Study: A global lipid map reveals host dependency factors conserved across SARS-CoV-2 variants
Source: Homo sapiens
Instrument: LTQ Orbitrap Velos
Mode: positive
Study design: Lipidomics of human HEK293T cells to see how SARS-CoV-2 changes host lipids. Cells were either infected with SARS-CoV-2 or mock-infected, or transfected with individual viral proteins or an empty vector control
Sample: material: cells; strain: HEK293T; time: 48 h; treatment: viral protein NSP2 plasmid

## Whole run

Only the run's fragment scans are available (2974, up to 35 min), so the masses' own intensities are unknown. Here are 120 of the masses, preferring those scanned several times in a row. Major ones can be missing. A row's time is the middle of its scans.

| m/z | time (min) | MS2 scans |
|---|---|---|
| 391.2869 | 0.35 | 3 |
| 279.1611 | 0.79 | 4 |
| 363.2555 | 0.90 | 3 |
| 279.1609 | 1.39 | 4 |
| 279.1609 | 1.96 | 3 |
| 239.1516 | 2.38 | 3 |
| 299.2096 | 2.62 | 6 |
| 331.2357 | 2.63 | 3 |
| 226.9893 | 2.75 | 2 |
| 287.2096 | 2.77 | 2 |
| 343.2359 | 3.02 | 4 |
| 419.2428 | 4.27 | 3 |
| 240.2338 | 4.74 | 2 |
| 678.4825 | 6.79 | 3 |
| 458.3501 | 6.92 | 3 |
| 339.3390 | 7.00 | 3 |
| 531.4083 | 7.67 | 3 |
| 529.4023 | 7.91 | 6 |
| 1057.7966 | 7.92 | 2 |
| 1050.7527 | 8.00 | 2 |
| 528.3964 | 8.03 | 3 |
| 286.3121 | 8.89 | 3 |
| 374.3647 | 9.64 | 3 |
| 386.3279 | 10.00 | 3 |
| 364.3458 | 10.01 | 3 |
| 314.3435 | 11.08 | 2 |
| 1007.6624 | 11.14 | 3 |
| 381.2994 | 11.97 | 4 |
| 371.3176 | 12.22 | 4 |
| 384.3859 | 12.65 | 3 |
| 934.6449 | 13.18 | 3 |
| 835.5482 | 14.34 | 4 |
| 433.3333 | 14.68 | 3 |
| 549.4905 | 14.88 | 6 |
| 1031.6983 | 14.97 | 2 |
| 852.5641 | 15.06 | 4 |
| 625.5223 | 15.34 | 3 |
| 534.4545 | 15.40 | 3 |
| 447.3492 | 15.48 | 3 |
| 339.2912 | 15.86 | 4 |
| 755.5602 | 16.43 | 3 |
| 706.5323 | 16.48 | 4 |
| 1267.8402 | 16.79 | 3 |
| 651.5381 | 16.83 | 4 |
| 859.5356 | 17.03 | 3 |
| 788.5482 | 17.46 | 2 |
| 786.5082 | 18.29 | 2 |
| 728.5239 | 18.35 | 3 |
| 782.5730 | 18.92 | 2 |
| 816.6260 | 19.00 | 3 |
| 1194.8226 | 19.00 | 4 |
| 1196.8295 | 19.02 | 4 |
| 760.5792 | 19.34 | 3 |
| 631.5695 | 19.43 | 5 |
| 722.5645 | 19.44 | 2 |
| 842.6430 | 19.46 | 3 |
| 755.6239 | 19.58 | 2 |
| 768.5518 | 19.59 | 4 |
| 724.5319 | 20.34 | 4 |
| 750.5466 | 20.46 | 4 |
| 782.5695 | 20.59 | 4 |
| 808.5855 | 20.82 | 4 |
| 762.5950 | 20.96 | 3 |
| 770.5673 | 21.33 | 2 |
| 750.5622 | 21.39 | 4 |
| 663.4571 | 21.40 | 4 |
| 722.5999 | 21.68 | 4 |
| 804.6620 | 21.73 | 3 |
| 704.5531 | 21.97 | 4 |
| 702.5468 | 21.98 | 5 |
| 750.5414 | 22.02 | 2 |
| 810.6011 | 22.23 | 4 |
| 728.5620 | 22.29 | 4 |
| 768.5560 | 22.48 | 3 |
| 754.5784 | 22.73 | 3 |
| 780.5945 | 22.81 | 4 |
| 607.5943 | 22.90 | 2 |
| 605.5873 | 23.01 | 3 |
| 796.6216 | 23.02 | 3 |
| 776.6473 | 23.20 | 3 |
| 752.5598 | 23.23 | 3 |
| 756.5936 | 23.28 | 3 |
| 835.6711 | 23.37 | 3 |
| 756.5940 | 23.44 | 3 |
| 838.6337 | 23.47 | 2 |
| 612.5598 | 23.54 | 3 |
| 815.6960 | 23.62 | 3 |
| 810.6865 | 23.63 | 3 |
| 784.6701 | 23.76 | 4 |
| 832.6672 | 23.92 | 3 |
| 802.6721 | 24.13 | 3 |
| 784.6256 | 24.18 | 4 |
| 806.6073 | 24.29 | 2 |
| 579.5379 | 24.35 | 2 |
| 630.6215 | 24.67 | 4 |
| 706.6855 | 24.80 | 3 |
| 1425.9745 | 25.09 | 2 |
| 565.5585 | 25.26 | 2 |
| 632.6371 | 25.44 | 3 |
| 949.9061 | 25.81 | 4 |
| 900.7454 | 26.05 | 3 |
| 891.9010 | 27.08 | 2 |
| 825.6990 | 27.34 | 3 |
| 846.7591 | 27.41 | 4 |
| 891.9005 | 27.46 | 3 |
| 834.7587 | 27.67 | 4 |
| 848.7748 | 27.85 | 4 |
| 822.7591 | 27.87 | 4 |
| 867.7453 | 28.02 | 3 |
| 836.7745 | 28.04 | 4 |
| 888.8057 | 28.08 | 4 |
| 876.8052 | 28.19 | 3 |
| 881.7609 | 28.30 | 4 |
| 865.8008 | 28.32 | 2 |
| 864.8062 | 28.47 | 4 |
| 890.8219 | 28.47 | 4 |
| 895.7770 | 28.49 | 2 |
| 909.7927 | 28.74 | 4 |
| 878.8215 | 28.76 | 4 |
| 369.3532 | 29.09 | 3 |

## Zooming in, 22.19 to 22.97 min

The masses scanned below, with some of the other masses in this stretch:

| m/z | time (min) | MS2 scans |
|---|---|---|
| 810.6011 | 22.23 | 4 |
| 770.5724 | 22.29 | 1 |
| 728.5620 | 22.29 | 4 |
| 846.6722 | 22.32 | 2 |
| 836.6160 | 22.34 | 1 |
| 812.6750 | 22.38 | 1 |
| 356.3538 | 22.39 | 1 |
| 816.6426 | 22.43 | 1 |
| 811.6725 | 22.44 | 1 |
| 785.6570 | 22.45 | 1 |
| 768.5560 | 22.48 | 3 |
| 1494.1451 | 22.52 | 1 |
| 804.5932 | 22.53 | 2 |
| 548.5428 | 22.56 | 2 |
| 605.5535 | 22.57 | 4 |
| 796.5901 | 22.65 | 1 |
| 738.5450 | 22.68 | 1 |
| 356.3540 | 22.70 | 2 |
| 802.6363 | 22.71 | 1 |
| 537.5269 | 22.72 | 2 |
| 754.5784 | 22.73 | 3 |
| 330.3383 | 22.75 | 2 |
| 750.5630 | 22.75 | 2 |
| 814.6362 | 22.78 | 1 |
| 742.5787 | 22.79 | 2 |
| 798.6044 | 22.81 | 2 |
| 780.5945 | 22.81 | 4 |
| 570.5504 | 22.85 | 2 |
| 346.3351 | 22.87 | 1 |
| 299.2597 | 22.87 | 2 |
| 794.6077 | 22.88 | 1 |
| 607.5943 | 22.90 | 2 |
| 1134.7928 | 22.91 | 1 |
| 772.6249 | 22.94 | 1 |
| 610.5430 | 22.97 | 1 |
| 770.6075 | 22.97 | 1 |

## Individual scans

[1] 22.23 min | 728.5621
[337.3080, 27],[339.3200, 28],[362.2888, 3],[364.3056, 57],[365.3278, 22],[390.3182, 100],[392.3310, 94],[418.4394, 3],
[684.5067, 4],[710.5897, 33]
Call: Best ion formula, uncertain: C41H79NO7P+. A better scan would help confirm this.
Fragment ions: 390.3182 C28H40N+; 392.3310 C21H47NO3P+

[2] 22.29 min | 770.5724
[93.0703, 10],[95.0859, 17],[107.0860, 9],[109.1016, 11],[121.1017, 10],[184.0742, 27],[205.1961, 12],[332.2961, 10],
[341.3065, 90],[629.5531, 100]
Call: The ion is C43H81NO8P+.
Fragment ions: 93.0703 C7H9+; 95.0859 C7H11+; 107.0860 C8H11+; 109.1016 C8H13+; 121.1017 C9H13+; 184.0742 C5H15NO4P+; 205.1961 C15H25+; 332.2961 C22H38NO+; 341.3065 C21H41O3+; 629.5531 C41H73O4+

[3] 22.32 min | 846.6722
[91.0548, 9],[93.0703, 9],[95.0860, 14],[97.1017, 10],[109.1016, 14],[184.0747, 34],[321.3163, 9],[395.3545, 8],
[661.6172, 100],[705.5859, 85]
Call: Small ions: 109.1016 C8H13+, 97.1017 C7H13+, 95.0860 C7H11+, 93.0703 C7H9+, 91.0548 C7H7+.

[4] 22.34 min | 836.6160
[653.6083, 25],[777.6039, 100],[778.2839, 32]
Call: C46H88NNaO8P+; most likely C46H88NO8P as [M+Na]+. No structure assigned. Class: Glycerophospholipids. A better scan would help confirm this.

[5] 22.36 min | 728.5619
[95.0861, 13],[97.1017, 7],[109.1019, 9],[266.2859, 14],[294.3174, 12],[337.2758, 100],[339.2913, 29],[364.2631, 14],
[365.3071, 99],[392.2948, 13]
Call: C41H79NO7P+; most likely C41H78NO7P as [M+H]+. No structure assigned. Class: Glycerophospholipids.
Fragment ions: 95.0861 C7H11+; 97.1017 C7H13+; 109.1019 C8H13+; 266.2859 C18H36N+; 294.3174 C20H40N+; 337.2758 C21H37O3+; 339.2913 C21H39O3+; 364.2631 C18H39NO4P+; 365.3071 C23H41O3+; 392.2948 C20H43NO4P+

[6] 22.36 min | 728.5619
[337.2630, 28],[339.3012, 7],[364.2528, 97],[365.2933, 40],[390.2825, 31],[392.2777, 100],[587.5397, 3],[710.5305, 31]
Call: Best ion formula, uncertain: C41H79NO7P+.

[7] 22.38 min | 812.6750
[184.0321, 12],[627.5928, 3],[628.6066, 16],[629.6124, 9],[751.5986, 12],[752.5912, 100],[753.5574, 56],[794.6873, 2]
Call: Best ion formula, uncertain: C47H92N2O6P+. The selected precursor is its M+1 isotope peak.

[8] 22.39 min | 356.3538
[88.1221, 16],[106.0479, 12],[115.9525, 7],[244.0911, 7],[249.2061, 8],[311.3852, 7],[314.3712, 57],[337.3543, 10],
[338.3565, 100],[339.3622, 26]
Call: Best ion formula, uncertain: C22H46NO2+. Some main peaks are unassigned, so the spectrum may be mixed.

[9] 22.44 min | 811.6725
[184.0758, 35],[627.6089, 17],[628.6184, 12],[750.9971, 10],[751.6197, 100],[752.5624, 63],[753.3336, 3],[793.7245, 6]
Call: The ion is C47H92N2O6P+. A better scan would help confirm this.

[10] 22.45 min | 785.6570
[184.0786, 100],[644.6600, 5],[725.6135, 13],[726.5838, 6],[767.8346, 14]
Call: The ion is C45H90N2O6P+. Some main peaks are unassigned, so the spectrum may be mixed.

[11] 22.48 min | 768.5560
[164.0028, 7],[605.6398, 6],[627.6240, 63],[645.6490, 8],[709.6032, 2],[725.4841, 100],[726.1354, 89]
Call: The ion is C41H80NNaO8P+. A better scan would help confirm this. Some main peaks are unassigned, so the spectrum may be mixed.

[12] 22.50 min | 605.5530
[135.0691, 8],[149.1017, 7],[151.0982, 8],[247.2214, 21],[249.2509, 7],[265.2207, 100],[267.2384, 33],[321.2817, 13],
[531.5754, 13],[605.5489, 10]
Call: The ion is C39H73O4+. A better scan would help confirm this. Some main peaks are unassigned, so the spectrum may be mixed.

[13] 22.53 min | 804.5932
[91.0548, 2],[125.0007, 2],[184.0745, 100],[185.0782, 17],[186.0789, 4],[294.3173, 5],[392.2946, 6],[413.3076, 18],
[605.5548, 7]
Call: The ion is C47H83NO7P+.
Fragment ions: 184.0745 C5H15NO4P+; 294.3173 C20H40N+; 392.2946 C20H43NO4P+; 413.3076 C27H41O3+; 605.5548 C39H73O4+

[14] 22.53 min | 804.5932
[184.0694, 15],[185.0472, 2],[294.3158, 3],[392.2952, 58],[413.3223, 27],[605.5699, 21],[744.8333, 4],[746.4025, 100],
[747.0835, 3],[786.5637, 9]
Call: Best ion formula, uncertain: C47H83NO7P+.

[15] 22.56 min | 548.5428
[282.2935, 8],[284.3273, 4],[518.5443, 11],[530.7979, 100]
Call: The ion is C36H70NO2+. A better scan would help confirm this. Some main peaks are unassigned, so the spectrum may be mixed.

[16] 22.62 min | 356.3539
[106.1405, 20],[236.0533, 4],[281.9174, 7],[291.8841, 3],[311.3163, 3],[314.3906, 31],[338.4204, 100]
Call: Best ion formula, uncertain: C22H46NO2+. Some main peaks are unassigned, so the spectrum may be mixed.

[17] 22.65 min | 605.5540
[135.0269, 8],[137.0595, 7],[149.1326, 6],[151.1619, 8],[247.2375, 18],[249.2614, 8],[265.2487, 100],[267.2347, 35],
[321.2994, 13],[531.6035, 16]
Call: Best ion formula, uncertain: C39H73O4+. Some main peaks are unassigned, so the spectrum may be mixed.

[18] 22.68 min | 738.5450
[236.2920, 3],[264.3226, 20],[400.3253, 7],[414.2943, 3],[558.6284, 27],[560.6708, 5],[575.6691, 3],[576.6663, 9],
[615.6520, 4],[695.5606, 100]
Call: The ion is C40H78NNaO7P+. A better scan would help confirm this.

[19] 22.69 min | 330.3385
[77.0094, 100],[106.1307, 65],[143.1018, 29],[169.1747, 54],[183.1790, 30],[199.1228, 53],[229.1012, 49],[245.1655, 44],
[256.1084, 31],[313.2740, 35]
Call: Best ion formula, uncertain: C20H44NO2+. Some main peaks are unassigned, so the spectrum may be mixed.

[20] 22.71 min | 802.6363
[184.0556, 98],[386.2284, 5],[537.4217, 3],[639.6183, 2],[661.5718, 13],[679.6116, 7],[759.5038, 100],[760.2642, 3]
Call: Best ion formula, uncertain: C45H89NO8P+. Some main peaks are unassigned, so the spectrum may be mixed.

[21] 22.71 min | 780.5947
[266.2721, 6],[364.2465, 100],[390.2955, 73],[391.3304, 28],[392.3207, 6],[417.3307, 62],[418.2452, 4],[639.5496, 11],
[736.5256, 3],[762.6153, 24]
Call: Best ion formula, uncertain: C45H83NO7P+.

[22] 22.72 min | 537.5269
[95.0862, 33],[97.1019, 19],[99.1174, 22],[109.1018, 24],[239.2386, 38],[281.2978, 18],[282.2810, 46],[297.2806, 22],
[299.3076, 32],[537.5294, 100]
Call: Small ions: 109.1018 C8H13+, 99.1174 C7H15+, 97.1019 C7H13+, 95.0862 C7H11+.

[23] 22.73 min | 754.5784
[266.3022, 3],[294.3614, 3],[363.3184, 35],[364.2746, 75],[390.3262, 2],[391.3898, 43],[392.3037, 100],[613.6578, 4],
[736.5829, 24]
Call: Best ion formula, uncertain: C43H81NO7P+.

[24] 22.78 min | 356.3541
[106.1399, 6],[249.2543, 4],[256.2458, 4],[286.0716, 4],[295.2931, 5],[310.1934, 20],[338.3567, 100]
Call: The ion is C22H46NO2+. Some main peaks are unassigned, so the spectrum may be mixed.

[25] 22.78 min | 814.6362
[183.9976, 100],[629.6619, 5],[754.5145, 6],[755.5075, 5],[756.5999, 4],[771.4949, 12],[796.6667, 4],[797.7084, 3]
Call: Best ion formula, uncertain: C46H89NO8P+. Some main peaks are unassigned, so the spectrum may be mixed.

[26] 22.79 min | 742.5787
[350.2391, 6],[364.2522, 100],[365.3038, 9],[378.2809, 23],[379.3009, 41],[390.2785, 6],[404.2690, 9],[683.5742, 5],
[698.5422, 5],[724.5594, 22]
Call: The ion is C42H81NO7P+. A better scan would help confirm this.

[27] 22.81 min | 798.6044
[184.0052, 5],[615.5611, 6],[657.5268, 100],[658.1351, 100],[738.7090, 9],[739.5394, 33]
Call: The ion is C45H85NO8P+. A better scan would help confirm this. Some main peaks are unassigned, so the spectrum may be mixed.

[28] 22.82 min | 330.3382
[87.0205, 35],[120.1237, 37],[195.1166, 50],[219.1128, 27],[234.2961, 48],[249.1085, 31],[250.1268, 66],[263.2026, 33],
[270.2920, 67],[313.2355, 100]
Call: The ion is C20H44NO2+. Some main peaks are unassigned, so the spectrum may be mixed.

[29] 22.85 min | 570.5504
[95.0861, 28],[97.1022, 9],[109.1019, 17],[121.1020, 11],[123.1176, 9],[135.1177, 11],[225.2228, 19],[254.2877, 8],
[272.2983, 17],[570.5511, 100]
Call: Best ion formula, uncertain: C35H72NO4+. A better scan would help confirm this.
Fragment ions: 95.0861 C7H11+; 97.1022 C7H13+; 109.1019 C8H13+; 121.1020 C9H13+; 123.1176 C9H15+; 135.1177 C10H15+; 225.2228 C15H29O+; 570.5511 precursor

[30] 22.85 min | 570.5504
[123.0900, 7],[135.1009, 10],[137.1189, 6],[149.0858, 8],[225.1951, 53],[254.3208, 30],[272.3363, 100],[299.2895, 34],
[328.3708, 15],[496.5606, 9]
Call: Best ion formula, uncertain: C35H72NO4+. A better scan would help confirm this. Some main peaks are unassigned, so the spectrum may be mixed.

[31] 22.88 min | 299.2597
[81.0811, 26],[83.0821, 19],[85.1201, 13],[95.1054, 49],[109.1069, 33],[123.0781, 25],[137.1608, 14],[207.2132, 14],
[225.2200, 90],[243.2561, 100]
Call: Best ion formula, uncertain: C18H35O3+. A better scan would help confirm this. Some main peaks are unassigned, so the spectrum may be mixed.

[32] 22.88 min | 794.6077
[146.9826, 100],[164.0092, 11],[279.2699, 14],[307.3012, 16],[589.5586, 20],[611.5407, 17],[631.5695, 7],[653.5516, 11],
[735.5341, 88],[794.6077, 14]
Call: Tentatively the lipid PC O-36:2 (C44H86NO7P, [M+Na]+).
Fragment ions: 146.9826 C2H5NaO4P+; 164.0092 C2H8NNaO4P+; 279.2699 C19H35O+; 307.3012 C21H39O+; 611.5407 C39H72NaO3+; 735.5341 C41H77NaO7P+; 794.6077 precursor

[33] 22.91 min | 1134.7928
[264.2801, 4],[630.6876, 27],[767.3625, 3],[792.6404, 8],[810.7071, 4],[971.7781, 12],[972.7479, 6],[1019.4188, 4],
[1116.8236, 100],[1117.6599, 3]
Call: Best ion formula, uncertain: C60H112NO18+. A better scan would help confirm this.

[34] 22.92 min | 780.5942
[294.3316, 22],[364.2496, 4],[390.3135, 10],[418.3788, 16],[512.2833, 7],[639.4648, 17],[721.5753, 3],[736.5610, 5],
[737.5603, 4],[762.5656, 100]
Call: Best ion formula, uncertain: C45H83NO7P+. Some main peaks are unassigned, so the spectrum may be mixed.

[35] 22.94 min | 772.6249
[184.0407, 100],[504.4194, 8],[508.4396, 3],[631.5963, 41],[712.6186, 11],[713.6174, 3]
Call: Elutes with scan 32, and together they fit one molecule, C44H86NO7P, as [M+Na]+ there and [M+H]+ here. That would make the ion C44H87NO7P+.
Fragment ions: 184.0407 C11H6NO2+; 504.4194 C28H59NO4P+

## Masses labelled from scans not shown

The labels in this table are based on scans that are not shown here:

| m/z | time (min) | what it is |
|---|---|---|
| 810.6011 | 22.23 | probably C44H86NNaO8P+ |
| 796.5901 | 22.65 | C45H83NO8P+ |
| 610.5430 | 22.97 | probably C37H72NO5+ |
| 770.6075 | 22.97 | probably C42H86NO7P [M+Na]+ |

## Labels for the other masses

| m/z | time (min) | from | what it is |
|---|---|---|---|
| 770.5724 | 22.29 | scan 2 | C43H81NO8P+ |
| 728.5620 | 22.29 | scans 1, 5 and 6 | probably C41H78NO7P [M+H]+ |
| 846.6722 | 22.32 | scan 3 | unlabelled |
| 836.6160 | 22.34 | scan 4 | probably C46H88NO8P [M+Na]+ |
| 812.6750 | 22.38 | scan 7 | perhaps an isotope peak of C47H92N2O6P+ |
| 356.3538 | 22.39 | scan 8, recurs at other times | tentatively C22H46NO2+ (the spectrum may be mixed) (perhaps background, or a peak's tail) |
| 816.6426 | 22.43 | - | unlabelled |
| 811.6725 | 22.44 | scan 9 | probably C47H92N2O6P+ |
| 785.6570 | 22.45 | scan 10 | probably C45H90N2O6P+ (the spectrum may be mixed) |
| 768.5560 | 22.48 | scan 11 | probably C41H80NNaO8P+ (the spectrum may be mixed) |
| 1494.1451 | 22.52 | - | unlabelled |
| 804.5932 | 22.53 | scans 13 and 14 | C47H83NO7P+ |
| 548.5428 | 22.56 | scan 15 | probably C36H70NO2+ (the spectrum may be mixed) |
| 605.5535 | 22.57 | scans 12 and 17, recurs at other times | probably C39H73O4+ (the spectrum may be mixed) (perhaps background, or a peak's tail) |
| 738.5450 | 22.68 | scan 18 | probably C40H78NNaO7P+ |
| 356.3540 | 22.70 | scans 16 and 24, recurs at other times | tentatively C22H46NO2+ (the spectrum may be mixed) (perhaps background, or a peak's tail) |
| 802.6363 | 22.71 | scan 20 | tentatively C45H89NO8P+ (the spectrum may be mixed) |
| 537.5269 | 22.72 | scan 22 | unlabelled |
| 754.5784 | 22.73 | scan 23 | tentatively C43H81NO7P+ |
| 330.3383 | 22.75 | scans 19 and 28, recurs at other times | tentatively C20H44NO2+ (the spectrum may be mixed) (perhaps background, or a peak's tail) |
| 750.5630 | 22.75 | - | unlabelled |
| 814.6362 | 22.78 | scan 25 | tentatively C46H89NO8P+ (the spectrum may be mixed) |
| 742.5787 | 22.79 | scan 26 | probably C42H81NO7P+ |
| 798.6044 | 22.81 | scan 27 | probably C45H85NO8P+ (the spectrum may be mixed) |
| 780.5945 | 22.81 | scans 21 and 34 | tentatively C45H83NO7P+ |
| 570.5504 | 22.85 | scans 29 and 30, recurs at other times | tentatively C35H72NO4+ (perhaps background, or a peak's tail) |
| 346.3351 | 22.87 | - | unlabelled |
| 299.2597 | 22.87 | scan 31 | tentatively C18H35O3+ (the spectrum may be mixed) |
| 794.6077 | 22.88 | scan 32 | tentatively PC O-36:2, C44H86NO7P [M+Na]+ |
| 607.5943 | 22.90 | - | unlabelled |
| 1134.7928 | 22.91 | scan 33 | tentatively C60H112NO18+ |
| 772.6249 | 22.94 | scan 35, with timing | probably [M+H]+ of the molecule that gives 794.6077 (tentatively PC O-36:2) |

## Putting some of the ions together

- At 22.88 min, 2 masses probably come from one molecule, tentatively PC O-36:2 (C44H86NO7P): 794.6077 [M+Na]+ and 772.6249 [M+H]+.